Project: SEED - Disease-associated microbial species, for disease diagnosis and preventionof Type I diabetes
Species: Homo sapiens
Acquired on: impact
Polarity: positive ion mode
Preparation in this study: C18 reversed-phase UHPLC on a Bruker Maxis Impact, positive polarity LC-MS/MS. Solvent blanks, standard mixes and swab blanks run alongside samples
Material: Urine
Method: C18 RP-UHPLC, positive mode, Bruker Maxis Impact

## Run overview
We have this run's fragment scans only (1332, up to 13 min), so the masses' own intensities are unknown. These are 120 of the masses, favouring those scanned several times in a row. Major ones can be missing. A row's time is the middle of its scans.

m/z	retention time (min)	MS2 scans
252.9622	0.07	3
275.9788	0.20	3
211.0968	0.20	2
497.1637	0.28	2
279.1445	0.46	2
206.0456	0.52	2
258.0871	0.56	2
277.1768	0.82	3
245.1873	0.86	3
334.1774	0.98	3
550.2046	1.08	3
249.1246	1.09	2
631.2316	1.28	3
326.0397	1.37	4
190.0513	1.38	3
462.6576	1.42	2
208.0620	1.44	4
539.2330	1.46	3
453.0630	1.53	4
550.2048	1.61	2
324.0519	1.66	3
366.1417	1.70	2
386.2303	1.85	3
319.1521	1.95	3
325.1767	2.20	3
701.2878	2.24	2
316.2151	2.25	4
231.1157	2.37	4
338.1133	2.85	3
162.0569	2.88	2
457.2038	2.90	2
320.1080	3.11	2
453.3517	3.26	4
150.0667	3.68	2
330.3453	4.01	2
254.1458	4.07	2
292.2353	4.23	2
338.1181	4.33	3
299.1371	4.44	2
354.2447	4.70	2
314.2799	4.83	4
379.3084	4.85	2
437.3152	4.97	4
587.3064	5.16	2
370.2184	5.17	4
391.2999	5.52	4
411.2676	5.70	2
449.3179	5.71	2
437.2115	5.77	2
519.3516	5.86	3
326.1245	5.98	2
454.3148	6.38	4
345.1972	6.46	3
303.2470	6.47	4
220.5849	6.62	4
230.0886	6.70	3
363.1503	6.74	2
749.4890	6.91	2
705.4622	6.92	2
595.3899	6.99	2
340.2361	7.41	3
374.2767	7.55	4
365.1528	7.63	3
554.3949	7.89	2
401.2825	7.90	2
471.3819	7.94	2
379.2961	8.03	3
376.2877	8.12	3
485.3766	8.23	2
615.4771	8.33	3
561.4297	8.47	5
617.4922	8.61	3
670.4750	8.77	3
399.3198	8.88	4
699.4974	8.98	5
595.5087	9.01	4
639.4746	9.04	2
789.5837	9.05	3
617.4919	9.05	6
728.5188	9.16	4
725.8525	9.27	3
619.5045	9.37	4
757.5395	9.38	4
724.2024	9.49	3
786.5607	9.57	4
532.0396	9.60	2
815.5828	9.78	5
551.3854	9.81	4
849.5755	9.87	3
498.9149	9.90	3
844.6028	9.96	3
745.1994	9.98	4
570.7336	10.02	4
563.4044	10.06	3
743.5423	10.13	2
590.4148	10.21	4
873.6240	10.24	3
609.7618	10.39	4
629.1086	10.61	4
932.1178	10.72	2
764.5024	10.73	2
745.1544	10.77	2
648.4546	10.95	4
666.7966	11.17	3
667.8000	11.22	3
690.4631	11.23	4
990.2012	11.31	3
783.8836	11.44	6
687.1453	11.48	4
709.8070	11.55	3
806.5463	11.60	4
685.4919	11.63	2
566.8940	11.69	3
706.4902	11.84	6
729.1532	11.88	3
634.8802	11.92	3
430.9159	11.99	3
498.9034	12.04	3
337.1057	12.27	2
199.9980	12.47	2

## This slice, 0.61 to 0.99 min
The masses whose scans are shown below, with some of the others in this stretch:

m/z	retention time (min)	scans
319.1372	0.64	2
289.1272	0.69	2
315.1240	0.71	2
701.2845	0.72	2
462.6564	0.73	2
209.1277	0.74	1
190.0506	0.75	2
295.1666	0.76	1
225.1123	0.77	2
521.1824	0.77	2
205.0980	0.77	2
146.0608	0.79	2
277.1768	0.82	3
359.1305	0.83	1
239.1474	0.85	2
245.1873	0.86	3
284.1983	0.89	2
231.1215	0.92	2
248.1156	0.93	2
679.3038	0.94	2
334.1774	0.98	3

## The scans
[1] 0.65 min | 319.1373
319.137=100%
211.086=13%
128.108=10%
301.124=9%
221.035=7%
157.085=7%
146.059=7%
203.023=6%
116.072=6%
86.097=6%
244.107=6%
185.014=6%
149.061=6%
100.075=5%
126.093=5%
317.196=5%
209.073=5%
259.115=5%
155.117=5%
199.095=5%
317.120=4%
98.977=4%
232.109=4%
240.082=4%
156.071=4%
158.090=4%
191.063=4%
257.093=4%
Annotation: Mass differences fit C2H4O2 to 259.115, C2H5NO2 to 244.107, C6H10O5 to 157.085. Small ions: 116.072 C5H10NO2+, 86.097 C5H12N+. Often a marker: 86.097 (leucine or isoleucine immonium); isomers are possible.

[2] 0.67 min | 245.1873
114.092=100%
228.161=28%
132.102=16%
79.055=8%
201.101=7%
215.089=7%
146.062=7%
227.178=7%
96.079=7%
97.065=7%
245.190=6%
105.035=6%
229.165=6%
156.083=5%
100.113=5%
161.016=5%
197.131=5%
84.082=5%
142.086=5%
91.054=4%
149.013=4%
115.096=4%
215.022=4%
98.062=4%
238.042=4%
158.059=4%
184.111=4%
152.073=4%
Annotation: Ion C12H25N2O3+, likely [M+H]+ of C12H24N2O3; structure open.
Structure candidates for C12H24N2O3 [M+H]+, most likely first:
- N-(6-aminohexanoyl)-6-aminohexanoic acid, NCCCCCC(=O)NCCCCCC(=O)O: 0.40
- not listed: 0.60
Assigned peaks:
- 79.055 = C6H7+
- 84.082 = C5H10N+
- 91.054 = C7H7+
- 96.079 = C6H10N+
- 97.065 = C6H9O+
- 98.062 = C5H8NO+
- 100.113 = C6H14N+
- 105.035 = C7H5O+
- 114.092 = C6H12NO+
- 132.102 = C6H14NO2+
- 142.086 = C7H12NO2+
- 227.178 = C12H23N2O2+
- 228.161 = C12H22NO3+

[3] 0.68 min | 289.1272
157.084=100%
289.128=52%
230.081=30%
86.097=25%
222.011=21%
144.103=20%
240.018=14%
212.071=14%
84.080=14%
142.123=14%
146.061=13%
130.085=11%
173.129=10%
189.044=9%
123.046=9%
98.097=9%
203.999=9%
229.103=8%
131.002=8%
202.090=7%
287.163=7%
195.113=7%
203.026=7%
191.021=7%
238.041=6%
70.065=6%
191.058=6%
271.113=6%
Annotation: Tentative composition C14H17N4O3+. A better scan would help confirm this.
Assigned peaks:
- 70.065 = C4H8N+
- 84.080 = C5H10N+
- 86.097 = C5H12N+
- 98.097 = C6H12N+
- 123.046 = C7H7O2+
- 130.085 = C6H12NO2+
- 146.061 = C9H8NO+
- 191.058 = C8H7N4O2+
- 195.113 = C10H15N2O2+
- 212.071 = C13H10NO2+
- 230.081 = C13H12NO3+
- 289.128 = C14H17N4O3+ (precursor)

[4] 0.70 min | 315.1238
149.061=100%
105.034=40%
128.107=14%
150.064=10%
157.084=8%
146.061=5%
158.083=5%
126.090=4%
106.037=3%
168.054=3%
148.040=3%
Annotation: Likely Diethylene glycol dibenzoate, O=C(OCCOCCOC(=O)c1ccccc1)c1ccccc1 or a close isomer (C18H18O5, [M+H]+).
Structure candidates for C18H18O5 [M+H]+, most likely first:
- Diethylene glycol dibenzoate, O=C(OCCOCCOC(=O)c1ccccc1)c1ccccc1: 0.42
- not listed: 0.58
Assigned peaks:
- 105.034 = C7H5O+
- 149.061 = C9H9O2+

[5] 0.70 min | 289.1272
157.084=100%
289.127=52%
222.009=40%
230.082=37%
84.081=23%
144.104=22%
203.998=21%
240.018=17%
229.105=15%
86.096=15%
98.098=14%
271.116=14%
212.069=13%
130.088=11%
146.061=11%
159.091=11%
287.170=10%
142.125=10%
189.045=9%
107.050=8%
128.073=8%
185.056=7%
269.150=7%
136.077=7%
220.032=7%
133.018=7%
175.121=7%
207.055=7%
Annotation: Tentative composition C14H17N4O3+. A better scan would help confirm this.
Assigned peaks:
- 84.081 = C5H10N+
- 86.096 = C5H12N+
- 98.098 = C6H12N+
- 107.050 = C7H7O+
- 130.088 = C6H12NO2+
- 136.077 = C8H10NO+
- 146.061 = C9H8NO+
- 207.055 = C13H7N2O+
- 230.082 = C13H12NO3+
- 271.116 = C14H15N4O2+
- 289.127 = C14H17N4O3+ (precursor)

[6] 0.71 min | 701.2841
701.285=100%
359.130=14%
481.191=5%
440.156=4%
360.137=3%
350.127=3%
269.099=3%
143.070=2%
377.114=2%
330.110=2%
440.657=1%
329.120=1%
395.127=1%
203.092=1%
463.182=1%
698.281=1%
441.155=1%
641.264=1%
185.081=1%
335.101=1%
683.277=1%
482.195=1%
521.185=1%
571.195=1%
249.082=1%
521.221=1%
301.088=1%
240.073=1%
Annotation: Tentative formulas, best first: C36H45O14+, score 0.49.

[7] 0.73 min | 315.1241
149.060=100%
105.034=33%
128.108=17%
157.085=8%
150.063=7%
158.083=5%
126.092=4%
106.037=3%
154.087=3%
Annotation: Likely Diethylene glycol dibenzoate, O=C(OCCOCCOC(=O)c1ccccc1)c1ccccc1 or a close isomer (C18H18O5, [M+H]+).
Structure candidates for C18H18O5 [M+H]+, most likely first:
- Diethylene glycol dibenzoate, O=C(OCCOCCOC(=O)c1ccccc1)c1ccccc1: 0.42
- not listed: 0.58
Assigned peaks:
- 105.034 = C7H5O+
- 149.060 = C9H9O2+
- 157.085 = C8H13O3+

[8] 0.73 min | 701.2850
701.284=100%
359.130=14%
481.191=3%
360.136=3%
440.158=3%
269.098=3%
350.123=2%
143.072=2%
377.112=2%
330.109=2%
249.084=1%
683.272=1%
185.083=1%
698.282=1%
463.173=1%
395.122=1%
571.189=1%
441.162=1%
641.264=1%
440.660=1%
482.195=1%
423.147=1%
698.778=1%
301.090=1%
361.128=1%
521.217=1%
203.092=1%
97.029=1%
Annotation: Tentative formulas, best first: C42H41N2O8+, score 0.13.

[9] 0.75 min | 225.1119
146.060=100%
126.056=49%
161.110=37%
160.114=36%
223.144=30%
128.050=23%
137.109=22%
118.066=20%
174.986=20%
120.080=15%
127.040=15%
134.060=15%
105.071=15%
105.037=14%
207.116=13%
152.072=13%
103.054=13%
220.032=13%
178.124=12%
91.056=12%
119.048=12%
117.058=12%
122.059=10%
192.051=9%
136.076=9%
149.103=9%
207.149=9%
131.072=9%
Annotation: No confident match or formula.

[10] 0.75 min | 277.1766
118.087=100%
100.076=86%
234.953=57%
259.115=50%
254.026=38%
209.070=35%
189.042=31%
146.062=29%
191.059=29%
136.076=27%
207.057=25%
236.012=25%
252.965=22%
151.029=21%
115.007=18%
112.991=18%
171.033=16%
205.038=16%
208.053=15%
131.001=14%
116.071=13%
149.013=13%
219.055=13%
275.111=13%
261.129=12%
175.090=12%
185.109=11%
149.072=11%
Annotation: Small ions: 118.087 C5H12NO2+, 116.071 C5H10NO2+.

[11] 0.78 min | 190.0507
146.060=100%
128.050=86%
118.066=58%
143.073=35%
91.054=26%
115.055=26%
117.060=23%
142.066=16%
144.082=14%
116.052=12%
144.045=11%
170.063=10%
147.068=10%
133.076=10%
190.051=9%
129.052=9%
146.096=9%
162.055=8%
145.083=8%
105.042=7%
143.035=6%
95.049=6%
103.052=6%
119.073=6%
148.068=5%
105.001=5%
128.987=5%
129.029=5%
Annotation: The ion is C10H8NO3+.
Structure candidates, most likely first:
- 2-hydroxyquinolin-1-ium-1-carboxylic acid, O=C(O)[n+]1c(O)ccc2ccccc21 as [M+H]+: 0.23
- quinolin-8-yl hydrogen carbonate, O=C(O)Oc1cccc2cccnc12 as [M+H]+: 0.13
- 1-oxoisoquinoline-2-carboxylic acid, O=C(O)n1ccc2ccccc2c1=O as [M+H]+: 0.10
- 4-oxoquinoline-1-carboxylic acid, O=C(O)n1ccc(=O)c2ccccc21 as [M+H]+: 0.07
- not listed: 0.47
Assigned peaks:
- 91.054 = C7H7+
- 115.055 = C9H7+
- 118.066 = C8H8N+
- 128.050 = C9H6N+
- 144.045 = C9H6NO+
- 146.060 = C9H8NO+
- 162.055 = C9H8NO2+
- 190.051 = C10H8NO3+ (precursor)

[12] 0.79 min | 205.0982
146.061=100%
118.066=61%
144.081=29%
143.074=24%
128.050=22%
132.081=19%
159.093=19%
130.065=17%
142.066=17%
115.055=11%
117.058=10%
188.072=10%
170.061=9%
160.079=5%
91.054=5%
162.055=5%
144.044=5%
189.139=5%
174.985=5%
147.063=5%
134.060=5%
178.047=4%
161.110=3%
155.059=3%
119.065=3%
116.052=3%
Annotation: C11H12N2O2, [M+H]+: Tryptophan or an isomer (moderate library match). OC(=O)C(N)Cc1c[nH]c2ccccc12. (Organoheterocyclic compounds / Indoles and derivatives).
Assigned peaks:
- 91.054 = C7H7+
- 115.055 = C9H7+
- 118.066 = C8H8N+
- 130.065 = C9H8N+
- 132.081 = C9H10N+
- 142.066 = C10H8N+
- 144.081 = C10H10N+
- 146.061 = C9H8NO+
- 159.093 = C10H11N2+
- 170.061 = C11H8NO+
- 188.072 = C11H10NO2+

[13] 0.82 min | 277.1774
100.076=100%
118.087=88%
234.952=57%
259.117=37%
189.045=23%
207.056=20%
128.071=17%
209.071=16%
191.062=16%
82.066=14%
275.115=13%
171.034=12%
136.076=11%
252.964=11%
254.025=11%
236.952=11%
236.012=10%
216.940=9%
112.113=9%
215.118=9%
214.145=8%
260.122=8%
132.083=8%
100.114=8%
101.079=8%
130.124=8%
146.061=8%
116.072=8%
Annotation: Small ions: 130.124 C7H16NO+, 118.087 C5H12NO2+, 116.072 C5H10NO2+, 112.113 C7H14N+, 100.114 C6H14N+.

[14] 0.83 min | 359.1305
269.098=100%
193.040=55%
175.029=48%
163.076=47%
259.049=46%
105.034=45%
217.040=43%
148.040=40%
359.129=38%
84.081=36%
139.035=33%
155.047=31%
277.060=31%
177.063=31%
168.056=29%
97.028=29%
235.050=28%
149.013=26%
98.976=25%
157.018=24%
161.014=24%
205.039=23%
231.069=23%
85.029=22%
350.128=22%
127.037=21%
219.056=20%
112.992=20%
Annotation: Reads as calcium adduct ion (CaC16H28O4Cl+).

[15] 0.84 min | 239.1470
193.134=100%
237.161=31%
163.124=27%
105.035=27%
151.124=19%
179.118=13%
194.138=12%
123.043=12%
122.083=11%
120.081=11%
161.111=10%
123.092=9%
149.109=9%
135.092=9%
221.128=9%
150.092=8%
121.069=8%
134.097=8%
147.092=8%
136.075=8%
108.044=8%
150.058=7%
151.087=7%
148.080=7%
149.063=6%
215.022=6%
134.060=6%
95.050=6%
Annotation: No annotation.

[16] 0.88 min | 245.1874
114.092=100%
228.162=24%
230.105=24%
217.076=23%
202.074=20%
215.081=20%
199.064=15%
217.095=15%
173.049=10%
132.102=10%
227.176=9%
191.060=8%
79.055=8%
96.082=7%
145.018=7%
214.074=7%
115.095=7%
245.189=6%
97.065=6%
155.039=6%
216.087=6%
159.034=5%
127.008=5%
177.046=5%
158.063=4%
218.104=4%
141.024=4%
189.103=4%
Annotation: Ion C12H25N2O3+, likely [M+H]+ of C12H24N2O3; structure open. Much of the strong signal is not assigned to this ion.

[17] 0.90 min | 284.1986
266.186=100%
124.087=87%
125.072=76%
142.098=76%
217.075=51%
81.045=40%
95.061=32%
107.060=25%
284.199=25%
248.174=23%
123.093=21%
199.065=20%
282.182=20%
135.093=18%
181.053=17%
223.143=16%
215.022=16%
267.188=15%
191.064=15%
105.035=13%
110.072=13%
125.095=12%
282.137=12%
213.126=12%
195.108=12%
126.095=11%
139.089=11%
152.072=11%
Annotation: Ion C14H26N3O3+, likely [M+H]+ of C14H25N3O3; structure open. A better scan would help confirm this.
Assigned peaks:
- 81.045 = C4H5N2+
- 95.061 = C5H7N2+
- 105.035 = C7H5O+
- 107.060 = C6H7N2+
- 110.072 = C5H8N3+
- 123.093 = C7H11N2+
- 124.087 = C6H10N3+
- 125.072 = C6H9N2O+
- 125.095 = C8H13O+
- 135.093 = C8H11N2+
- 142.098 = C6H12N3O+
- 152.072 = C8H10NO2+
- 223.143 = C12H19N2O2+
- 248.174 = C14H22N3O+
- 266.186 = C14H24N3O2+
- 284.199 = C14H26N3O3+ (precursor)

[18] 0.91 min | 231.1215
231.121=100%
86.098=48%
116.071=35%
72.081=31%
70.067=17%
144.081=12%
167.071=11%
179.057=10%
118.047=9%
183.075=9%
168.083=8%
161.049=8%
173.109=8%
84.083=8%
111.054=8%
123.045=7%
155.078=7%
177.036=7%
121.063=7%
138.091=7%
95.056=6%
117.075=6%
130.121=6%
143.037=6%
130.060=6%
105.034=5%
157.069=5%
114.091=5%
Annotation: Small ions: 86.098 C5H12N+, 72.081 C4H10N+, 70.067 C4H8N+. Often a marker: 86.098 (leucine or isoleucine immonium), 70.067 (proline immonium); isomers are possible.

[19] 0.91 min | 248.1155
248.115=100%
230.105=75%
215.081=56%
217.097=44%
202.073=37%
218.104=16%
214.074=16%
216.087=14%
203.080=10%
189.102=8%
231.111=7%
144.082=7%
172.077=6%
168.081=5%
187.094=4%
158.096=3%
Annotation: Tentative composition C11H14N5O2+. A better scan would help confirm this.
Structure candidates for C11H13N5O2 [M+H]+, most likely first:
- CC(CO)c1cn2c3nc[nH]c3c(=O)n(C)c2n1 (in silico): 0.11
- not listed: 0.89
Assigned peaks:
- 202.073 = C9H8N5O+
- 214.074 = C10H8N5O+
- 216.087 = C10H10N5O+
- 218.104 = C10H12N5O+
- 230.105 = C11H12N5O+
- 248.115 = C11H14N5O2+ (precursor)

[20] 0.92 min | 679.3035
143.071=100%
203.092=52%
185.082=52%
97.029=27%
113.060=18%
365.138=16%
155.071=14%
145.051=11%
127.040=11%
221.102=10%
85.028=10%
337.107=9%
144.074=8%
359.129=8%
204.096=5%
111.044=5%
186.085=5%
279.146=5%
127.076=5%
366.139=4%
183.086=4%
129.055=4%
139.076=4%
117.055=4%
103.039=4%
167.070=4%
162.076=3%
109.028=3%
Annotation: Ion C27H51O19+, likely [M+H]+ of C27H50O19; structure open.
Assigned peaks:
- 85.028 = C4H5O2+
- 97.029 = C5H5O2+
- 111.044 = C6H7O2+
- 113.060 = C6H9O2+
- 127.040 = C6H7O3+
- 127.076 = C7H11O2+
- 129.055 = C6H9O3+
- 139.076 = C8H11O2+
- 143.071 = C7H11O3+
- 145.051 = C6H9O4+
- 155.071 = C8H11O3+
- 183.086 = C6H15O6+
- 185.082 = C9H13O4+
- 203.092 = C9H15O5+
- 221.102 = C9H17O6+
- 279.146 = C12H23O7+
- 337.107 = C20H17O5+
- 359.129 = C23H19O4+
- 365.138 = C22H21O5+

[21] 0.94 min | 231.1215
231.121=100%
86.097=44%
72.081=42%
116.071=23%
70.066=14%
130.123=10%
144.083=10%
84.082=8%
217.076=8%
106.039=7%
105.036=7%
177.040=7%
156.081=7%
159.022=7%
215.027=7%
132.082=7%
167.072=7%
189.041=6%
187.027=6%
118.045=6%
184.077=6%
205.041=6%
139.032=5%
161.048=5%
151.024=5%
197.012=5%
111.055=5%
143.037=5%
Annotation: Small ions: 86.097 C5H12N+, 84.082 C5H10N+, 72.081 C4H10N+, 70.066 C4H8N+. Often a marker: 86.097 (leucine or isoleucine immonium), 84.082 (lysine or pipecolate immonium), 70.066 (proline immonium); isomers are possible.

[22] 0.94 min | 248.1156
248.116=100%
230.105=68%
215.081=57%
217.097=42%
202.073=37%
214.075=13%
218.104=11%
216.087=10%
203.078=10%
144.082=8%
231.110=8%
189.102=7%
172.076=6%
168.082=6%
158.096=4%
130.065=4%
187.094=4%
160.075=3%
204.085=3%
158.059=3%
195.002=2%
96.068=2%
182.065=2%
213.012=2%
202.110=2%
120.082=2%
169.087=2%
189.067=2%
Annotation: Tentative composition C11H14N5O2+. A better scan would help confirm this.
Structure candidates for C11H13N5O2 [M+H]+, most likely first:
- CC(CO)c1cn2c3nc[nH]c3c(=O)n(C)c2n1 (in silico): 0.11
- not listed: 0.89
Assigned peaks:
- 130.065 = C9H8N+
- 202.073 = C9H8N5O+
- 218.104 = C10H12N5O+
- 230.105 = C11H12N5O+
- 248.116 = C11H14N5O2+ (precursor)

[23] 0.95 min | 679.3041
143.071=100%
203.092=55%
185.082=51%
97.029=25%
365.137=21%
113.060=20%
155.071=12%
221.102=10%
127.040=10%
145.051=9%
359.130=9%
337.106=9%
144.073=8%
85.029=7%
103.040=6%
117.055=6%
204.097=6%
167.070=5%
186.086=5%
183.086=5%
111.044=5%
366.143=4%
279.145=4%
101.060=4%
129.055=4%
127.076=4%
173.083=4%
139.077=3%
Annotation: Ion C27H51O19+, likely [M+H]+ of C27H50O19; structure open.
Assigned peaks:
- 85.029 = C4H5O2+
- 97.029 = C5H5O2+
- 101.060 = C5H9O2+
- 103.040 = C4H7O3+
- 111.044 = C6H7O2+
- 113.060 = C6H9O2+
- 117.055 = C5H9O3+
- 127.040 = C6H7O3+
- 143.071 = C7H11O3+
- 145.051 = C6H9O4+
- 155.071 = C8H11O3+
- 167.070 = C9H11O3+
- 183.086 = C6H15O6+
- 185.082 = C9H13O4+
- 203.092 = C9H15O5+
- 221.102 = C9H17O6+
- 279.145 = C12H23O7+
- 337.106 = C20H17O5+
- 365.137 = C22H21O5+

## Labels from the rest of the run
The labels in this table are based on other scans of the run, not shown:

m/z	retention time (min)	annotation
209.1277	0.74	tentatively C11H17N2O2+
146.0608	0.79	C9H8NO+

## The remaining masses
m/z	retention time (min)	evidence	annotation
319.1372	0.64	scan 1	no label
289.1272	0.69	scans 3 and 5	tentatively C14H17N4O3+
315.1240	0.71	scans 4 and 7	likely Diethylene glycol dibenzoate or an isomer, C18H18O5 [M+H]+, usually a lab contaminant
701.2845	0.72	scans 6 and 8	no label
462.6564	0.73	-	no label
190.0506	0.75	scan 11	C10H8NO3+
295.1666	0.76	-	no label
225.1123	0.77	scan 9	no label
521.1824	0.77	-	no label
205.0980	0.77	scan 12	tentatively Tryptophan or an isomer, C11H12N2O2 [M+H]+
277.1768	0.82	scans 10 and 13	no label
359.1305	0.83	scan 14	probably a calcium adduct ion
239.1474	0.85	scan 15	no label
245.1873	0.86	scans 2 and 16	probably C12H24N2O3 [M+H]+
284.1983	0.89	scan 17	probably C14H25N3O3 [M+H]+
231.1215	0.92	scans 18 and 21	no label
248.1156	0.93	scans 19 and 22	tentatively C11H14N5O2+
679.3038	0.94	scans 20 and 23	probably C27H50O19 [M+H]+
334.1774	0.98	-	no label